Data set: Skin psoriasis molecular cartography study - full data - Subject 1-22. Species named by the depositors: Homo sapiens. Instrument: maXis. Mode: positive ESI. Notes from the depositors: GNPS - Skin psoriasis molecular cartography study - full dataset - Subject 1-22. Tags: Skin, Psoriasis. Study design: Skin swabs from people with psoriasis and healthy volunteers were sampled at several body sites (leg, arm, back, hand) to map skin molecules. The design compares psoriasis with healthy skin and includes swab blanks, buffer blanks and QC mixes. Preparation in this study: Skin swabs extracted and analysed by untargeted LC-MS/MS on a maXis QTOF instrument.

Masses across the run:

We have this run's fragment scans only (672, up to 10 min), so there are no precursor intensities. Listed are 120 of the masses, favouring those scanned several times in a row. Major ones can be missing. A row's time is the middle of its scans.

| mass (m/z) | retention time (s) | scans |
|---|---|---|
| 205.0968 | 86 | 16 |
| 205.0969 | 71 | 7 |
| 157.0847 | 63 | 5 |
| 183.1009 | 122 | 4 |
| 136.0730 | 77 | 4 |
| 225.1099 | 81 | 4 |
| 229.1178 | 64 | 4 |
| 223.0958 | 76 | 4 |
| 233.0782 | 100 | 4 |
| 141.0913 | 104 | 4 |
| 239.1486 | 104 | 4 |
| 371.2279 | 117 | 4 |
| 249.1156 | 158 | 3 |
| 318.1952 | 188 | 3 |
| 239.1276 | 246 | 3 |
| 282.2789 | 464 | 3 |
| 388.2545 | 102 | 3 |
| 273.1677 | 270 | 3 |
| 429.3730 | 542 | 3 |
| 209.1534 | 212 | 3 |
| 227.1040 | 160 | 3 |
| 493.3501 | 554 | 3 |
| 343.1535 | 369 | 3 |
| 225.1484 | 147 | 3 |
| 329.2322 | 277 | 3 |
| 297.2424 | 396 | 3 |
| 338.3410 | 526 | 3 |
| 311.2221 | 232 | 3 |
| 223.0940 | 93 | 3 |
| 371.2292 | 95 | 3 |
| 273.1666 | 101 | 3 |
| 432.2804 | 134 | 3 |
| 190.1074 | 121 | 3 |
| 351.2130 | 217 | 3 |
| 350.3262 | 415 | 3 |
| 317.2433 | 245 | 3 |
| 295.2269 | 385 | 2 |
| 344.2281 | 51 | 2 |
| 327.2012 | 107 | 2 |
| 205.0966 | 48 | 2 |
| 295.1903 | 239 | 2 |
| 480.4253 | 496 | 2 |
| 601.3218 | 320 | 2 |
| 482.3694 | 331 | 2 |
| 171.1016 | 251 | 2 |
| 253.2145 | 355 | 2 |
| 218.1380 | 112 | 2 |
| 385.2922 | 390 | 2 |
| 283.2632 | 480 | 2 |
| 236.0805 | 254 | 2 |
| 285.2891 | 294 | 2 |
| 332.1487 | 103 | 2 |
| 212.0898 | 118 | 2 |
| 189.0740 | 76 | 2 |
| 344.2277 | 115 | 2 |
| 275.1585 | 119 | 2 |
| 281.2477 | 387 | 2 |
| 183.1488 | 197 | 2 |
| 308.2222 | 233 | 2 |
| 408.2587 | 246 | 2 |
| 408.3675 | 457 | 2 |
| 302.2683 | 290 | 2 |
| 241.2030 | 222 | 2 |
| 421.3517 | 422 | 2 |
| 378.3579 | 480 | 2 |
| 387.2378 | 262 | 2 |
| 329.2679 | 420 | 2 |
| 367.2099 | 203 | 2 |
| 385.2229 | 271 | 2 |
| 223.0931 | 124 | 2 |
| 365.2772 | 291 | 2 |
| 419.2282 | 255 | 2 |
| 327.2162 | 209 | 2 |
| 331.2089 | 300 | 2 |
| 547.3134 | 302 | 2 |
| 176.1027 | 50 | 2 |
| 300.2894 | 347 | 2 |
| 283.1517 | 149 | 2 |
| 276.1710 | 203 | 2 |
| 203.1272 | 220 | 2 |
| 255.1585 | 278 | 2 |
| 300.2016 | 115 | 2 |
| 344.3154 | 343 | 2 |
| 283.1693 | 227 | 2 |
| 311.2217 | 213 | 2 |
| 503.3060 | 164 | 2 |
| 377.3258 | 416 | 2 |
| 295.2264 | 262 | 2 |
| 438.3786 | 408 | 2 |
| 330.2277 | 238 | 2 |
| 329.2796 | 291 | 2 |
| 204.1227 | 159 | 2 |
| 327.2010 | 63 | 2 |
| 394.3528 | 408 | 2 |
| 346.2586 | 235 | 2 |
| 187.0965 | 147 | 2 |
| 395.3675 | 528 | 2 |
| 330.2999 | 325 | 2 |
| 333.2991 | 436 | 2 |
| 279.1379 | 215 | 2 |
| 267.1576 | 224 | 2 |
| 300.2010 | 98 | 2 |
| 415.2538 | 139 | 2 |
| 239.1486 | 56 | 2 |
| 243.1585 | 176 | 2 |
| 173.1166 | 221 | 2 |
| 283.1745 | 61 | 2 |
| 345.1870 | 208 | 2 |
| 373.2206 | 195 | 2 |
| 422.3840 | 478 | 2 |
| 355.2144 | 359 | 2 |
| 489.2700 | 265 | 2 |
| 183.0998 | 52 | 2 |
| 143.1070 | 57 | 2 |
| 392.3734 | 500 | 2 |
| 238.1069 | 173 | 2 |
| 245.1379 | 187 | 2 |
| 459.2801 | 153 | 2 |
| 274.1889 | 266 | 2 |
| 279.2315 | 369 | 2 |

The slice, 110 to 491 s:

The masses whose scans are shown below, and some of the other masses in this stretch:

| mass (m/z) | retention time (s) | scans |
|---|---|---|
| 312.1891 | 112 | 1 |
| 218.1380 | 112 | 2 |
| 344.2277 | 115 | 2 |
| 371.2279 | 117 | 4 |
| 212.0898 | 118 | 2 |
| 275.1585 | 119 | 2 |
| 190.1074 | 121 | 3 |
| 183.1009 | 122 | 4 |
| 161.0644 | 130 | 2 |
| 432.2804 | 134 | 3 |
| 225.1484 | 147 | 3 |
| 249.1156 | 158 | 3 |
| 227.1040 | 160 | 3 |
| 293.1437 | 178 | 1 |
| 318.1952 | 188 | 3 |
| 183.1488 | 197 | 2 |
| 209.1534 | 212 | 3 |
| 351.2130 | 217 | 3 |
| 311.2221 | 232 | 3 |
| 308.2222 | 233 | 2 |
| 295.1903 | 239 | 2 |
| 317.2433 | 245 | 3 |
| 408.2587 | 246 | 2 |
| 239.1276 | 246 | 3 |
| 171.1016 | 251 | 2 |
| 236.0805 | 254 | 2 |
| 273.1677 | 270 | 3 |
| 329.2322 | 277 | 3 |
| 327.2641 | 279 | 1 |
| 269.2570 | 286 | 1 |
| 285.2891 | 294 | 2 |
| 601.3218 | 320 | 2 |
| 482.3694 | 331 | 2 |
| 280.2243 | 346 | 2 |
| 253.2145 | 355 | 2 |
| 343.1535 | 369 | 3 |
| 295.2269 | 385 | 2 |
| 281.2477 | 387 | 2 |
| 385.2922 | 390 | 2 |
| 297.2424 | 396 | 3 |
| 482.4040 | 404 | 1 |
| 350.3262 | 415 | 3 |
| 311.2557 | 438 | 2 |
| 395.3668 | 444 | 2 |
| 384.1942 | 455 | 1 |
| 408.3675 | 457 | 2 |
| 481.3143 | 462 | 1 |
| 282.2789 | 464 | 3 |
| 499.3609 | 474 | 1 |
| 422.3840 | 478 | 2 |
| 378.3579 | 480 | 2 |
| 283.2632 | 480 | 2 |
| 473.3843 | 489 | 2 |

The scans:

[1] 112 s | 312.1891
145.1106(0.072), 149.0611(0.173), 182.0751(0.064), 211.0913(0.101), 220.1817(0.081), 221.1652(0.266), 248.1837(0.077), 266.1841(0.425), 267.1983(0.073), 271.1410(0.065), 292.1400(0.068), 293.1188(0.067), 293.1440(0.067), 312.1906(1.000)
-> Losses from the precursor: CH2O2 to 266.1841.

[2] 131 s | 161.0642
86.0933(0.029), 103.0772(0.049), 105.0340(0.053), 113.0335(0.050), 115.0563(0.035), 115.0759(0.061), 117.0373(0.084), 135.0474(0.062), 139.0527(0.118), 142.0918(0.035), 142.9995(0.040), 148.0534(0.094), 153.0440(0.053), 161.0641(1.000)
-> Low-mass fragments fit 115.0759 C6H11O2+, 113.0335 C4H5N2O2+.

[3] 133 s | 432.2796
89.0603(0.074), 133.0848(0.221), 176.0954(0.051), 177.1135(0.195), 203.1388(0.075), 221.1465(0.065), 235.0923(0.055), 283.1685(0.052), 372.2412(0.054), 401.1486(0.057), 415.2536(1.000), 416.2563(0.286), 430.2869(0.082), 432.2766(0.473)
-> [M+NH4]+ of C18H38O10, probably Nonaethylene glycol, OCCOCCOCCOCCOCCOCCOCCOCCOCCO. This scan alone may not settle the call. (p = 0.81).
Annotated peaks: m/z 89.0603 C4H9O2+ (*CCOCCO) | m/z 133.0848 C6H13O3+ (*CCOCCOCCO) | m/z 177.1135 C11H15NO+• | m/z 415.2536 C18H39O10+ loss of NH3 | m/z 432.2766 C18H42NO10+ (precursor)
Structure candidates for C18H38O10 [M+NH4]+, most likely first: Nonaethylene glycol, OCCOCCOCCOCCOCCOCCOCCOCCOCCO, p=0.81 | not listed, p=0.19

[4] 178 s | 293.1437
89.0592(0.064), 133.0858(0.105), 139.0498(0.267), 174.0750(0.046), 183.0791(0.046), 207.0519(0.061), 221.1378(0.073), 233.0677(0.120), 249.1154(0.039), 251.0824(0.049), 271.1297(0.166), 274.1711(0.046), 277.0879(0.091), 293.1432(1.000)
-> Low-mass fragments fit 89.0592 C4H9O2+.

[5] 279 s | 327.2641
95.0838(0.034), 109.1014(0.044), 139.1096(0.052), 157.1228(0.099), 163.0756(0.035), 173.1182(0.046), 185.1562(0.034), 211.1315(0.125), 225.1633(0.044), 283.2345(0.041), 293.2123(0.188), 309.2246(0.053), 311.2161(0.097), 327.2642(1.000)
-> Low-mass fragments fit 157.1228 C9H17O2+, 109.1014 C8H13+. Candidate ion formulas, none certain: C18H35N2O3+ 0.19.

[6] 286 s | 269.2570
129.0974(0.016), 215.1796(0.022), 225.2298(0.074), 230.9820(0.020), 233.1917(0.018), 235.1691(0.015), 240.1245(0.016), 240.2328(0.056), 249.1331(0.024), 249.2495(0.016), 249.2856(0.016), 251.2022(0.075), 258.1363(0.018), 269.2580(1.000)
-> Losses from the precursor: HF to 249.2495.

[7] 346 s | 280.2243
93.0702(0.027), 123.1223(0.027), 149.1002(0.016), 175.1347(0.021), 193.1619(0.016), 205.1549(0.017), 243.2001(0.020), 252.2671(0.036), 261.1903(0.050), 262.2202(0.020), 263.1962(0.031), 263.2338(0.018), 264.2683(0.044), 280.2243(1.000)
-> The ion is C15H31NNaO2+. Another ion of the same compound would help confirm this.

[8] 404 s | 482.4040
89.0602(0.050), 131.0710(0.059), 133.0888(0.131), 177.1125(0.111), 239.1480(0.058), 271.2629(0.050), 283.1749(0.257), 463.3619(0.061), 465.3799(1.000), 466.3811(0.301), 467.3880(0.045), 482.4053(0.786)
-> Ion C25H56NO7+, likely [M+NH4]+ of C25H52O7; structure open. (p = 0.87).
Annotated peaks: m/z 131.0710 C6H11O3+ | m/z 239.1480 C10H23O6+ | m/z 283.1749 C12H27O7+ | m/z 465.3799 C25H53O7+ loss of NH3 | m/z 482.4053 C25H56NO7+ (precursor)
Structure candidates for C25H52O7 [M+NH4]+, most likely first: CCCCCCCCCCCCCOCCOCCOCCOCCOCCOCCO, p=0.33 | CC(C)CCCCCCCCCCOCCOCCOCCOCCOCCOCCO, p=0.15 | not listed, p=0.52

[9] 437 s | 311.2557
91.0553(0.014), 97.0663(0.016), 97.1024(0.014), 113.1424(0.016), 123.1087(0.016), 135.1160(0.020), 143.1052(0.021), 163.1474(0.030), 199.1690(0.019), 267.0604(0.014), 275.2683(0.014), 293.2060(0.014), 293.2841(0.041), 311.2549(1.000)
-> The ion is C17H36NaO3+. Another ion of the same compound would help confirm this.

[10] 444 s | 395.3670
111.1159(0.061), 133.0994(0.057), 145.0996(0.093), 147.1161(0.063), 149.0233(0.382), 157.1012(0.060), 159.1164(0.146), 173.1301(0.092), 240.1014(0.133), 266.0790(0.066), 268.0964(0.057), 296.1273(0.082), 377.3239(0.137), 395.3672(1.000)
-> Best ion formula, uncertain: C29H47+. This scan alone may not settle the call.

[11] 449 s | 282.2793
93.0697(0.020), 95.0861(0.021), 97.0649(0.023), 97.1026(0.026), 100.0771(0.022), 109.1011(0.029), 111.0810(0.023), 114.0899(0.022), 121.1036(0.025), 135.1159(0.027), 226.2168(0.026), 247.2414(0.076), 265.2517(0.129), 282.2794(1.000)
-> Tentatively the lipid FA 18:1 amide (C18H35NO, [M+H]+). (p = 0.57).
Annotated peaks: m/z 93.0697 C7H9+ | m/z 95.0861 C7H11+ | m/z 97.0649 C6H9O+ | m/z 109.1011 C8H13+ | m/z 111.0810 C7H11O+ | m/z 135.1159 C10H15+ | m/z 226.2168 C14H28NO+ loss of C4H8 | m/z 247.2414 C18H31+ loss of H2O + NH3 | m/z 265.2517 C18H33O+ loss of NH3 | m/z 282.2794 C18H36NO+ (precursor)

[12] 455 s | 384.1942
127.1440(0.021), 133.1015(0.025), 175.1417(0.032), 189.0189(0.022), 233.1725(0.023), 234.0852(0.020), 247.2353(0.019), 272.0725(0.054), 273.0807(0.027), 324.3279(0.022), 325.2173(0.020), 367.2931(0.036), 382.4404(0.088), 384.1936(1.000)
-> Best ion formula, uncertain: C24H27NNaO2+. Another ion of the same compound would help confirm this.

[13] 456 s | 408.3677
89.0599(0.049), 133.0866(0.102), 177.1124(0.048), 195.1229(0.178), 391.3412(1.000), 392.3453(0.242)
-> Tentatively 2-[2-[2-(2-tetradecoxyethoxy)ethoxy]ethoxy]ethanol, CCCCCCCCCCCCCCOCCOCCOCCOCCO or a related isomer (C22H46O5, [M+NH4]+). (p = 0.62). Class: Organooxygen compounds.
Annotated peaks: m/z 195.1229 C8H19O5+ | m/z 391.3412 C22H47O5+ loss of NH3

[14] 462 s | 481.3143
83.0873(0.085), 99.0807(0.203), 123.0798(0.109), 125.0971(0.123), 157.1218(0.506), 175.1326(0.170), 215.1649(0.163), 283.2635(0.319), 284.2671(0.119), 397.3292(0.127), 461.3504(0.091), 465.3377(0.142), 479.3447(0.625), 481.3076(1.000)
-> Low-mass fragments fit 125.0971 C8H13O+.

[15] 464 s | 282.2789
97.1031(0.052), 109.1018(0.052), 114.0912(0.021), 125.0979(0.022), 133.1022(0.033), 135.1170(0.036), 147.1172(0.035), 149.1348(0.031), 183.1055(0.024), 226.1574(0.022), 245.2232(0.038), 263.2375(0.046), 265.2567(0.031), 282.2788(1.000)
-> Best ion formula, uncertain: C18H36NO+.

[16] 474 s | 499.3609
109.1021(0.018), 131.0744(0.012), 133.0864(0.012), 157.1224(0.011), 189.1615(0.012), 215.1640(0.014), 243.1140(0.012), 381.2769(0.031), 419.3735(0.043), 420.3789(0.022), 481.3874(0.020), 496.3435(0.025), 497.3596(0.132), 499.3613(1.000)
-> Low-mass fragments fit 133.0864 C6H13O3+, 109.1021 C8H13+.

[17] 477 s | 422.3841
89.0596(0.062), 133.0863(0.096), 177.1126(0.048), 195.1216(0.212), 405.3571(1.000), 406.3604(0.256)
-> Tentatively 2-[2-[2-(2-pentadecoxyethoxy)ethoxy]ethoxy]ethanol, CCCCCCCCCCCCCCCOCCOCCOCCOCCO or a related isomer (C23H48O5, [M+NH4]+). (p = 0.65). Class: Organooxygen compounds.
Annotated peaks: m/z 195.1216 C8H19O5+ | m/z 405.3571 C23H49O5+ loss of NH3

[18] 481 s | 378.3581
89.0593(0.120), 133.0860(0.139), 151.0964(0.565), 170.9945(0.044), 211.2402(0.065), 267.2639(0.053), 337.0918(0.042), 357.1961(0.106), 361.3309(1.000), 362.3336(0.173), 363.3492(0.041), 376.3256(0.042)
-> Ion C21H48NO4+, likely [M+NH4]+ of C21H44O4; structure open. This scan alone may not settle the call. (p = 0.91).
Annotated peaks: m/z 151.0964 C6H15O4+ | m/z 361.3309 C21H45O4+ loss of NH3

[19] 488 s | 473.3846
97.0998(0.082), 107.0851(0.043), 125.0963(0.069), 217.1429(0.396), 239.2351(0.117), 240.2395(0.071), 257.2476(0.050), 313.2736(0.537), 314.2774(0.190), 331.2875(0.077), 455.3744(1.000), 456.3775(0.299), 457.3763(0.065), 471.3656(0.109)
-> Best ion formula, uncertain: C27H53O6+.
Annotated peaks: m/z 97.0998 C7H13+ | m/z 107.0851 C8H11+ | m/z 125.0963 C8H13O+ | m/z 217.1429 C11H21O4+ | m/z 239.2351 C16H31O+ | m/z 257.2476 C16H33O2+ | m/z 313.2736 C19H37O3+ | m/z 455.3744 C27H51O5+ loss of H2O

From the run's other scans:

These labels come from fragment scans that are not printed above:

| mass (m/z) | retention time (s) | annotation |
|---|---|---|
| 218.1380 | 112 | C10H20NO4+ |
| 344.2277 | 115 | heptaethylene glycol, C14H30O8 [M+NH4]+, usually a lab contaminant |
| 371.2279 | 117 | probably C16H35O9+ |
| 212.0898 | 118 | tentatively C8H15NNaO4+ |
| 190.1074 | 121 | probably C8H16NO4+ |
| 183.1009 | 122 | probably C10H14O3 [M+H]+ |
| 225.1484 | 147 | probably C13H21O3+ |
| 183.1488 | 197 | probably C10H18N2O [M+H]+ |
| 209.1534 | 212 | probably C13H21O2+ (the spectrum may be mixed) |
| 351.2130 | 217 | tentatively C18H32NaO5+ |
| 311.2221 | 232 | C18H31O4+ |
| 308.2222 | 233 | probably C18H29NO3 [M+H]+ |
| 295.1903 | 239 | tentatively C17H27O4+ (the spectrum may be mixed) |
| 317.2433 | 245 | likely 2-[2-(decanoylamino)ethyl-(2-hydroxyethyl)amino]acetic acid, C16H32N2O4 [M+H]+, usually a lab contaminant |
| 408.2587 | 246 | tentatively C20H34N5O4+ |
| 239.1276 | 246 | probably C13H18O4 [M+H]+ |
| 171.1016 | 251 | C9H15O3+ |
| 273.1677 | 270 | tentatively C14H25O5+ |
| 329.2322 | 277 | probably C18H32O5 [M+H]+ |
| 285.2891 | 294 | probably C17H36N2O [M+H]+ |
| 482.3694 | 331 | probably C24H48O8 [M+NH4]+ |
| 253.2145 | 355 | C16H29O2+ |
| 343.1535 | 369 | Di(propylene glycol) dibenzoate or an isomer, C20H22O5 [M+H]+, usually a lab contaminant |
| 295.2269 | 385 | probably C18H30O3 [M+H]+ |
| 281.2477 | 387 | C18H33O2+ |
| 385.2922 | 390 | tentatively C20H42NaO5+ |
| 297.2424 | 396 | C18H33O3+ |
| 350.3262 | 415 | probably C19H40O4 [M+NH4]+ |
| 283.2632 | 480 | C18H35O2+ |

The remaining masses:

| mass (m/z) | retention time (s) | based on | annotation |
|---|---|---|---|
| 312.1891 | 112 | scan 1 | not assigned |
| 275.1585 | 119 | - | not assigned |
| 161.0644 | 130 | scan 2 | not assigned |
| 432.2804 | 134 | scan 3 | likely Nonaethylene glycol, C18H38O10 [M+NH4]+, usually a lab contaminant |
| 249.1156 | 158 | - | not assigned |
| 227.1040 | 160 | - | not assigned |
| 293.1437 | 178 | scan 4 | not assigned |
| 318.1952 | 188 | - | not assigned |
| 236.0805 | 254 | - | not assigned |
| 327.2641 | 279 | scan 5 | not assigned |
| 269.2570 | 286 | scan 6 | not assigned |
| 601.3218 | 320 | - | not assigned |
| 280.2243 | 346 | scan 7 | probably C15H31NNaO2+ |
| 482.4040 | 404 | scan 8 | probably C25H52O7 [M+NH4]+ |
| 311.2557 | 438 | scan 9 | probably C17H36NaO3+ |
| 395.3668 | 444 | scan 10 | tentatively C29H47+ |
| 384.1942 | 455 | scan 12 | tentatively C24H27NNaO2+ |
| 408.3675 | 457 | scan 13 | tentatively 2-[2-[2-(2-tetradecoxyethoxy)ethoxy]ethoxy]ethanol or an isomer, C22H46O5 [M+NH4]+, usually a lab contaminant |
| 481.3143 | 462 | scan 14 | not assigned |
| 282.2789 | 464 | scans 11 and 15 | tentatively FA 18:1 amide, C18H35NO [M+H]+, usually a lab contaminant |
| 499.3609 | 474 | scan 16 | not assigned |
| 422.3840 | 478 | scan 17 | tentatively 2-[2-[2-(2-pentadecoxyethoxy)ethoxy]ethoxy]ethanol or an isomer, C23H48O5 [M+NH4]+, usually a lab contaminant |
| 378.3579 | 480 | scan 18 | probably C21H44O4 [M+NH4]+ |
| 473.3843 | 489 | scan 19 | tentatively C27H53O6+ |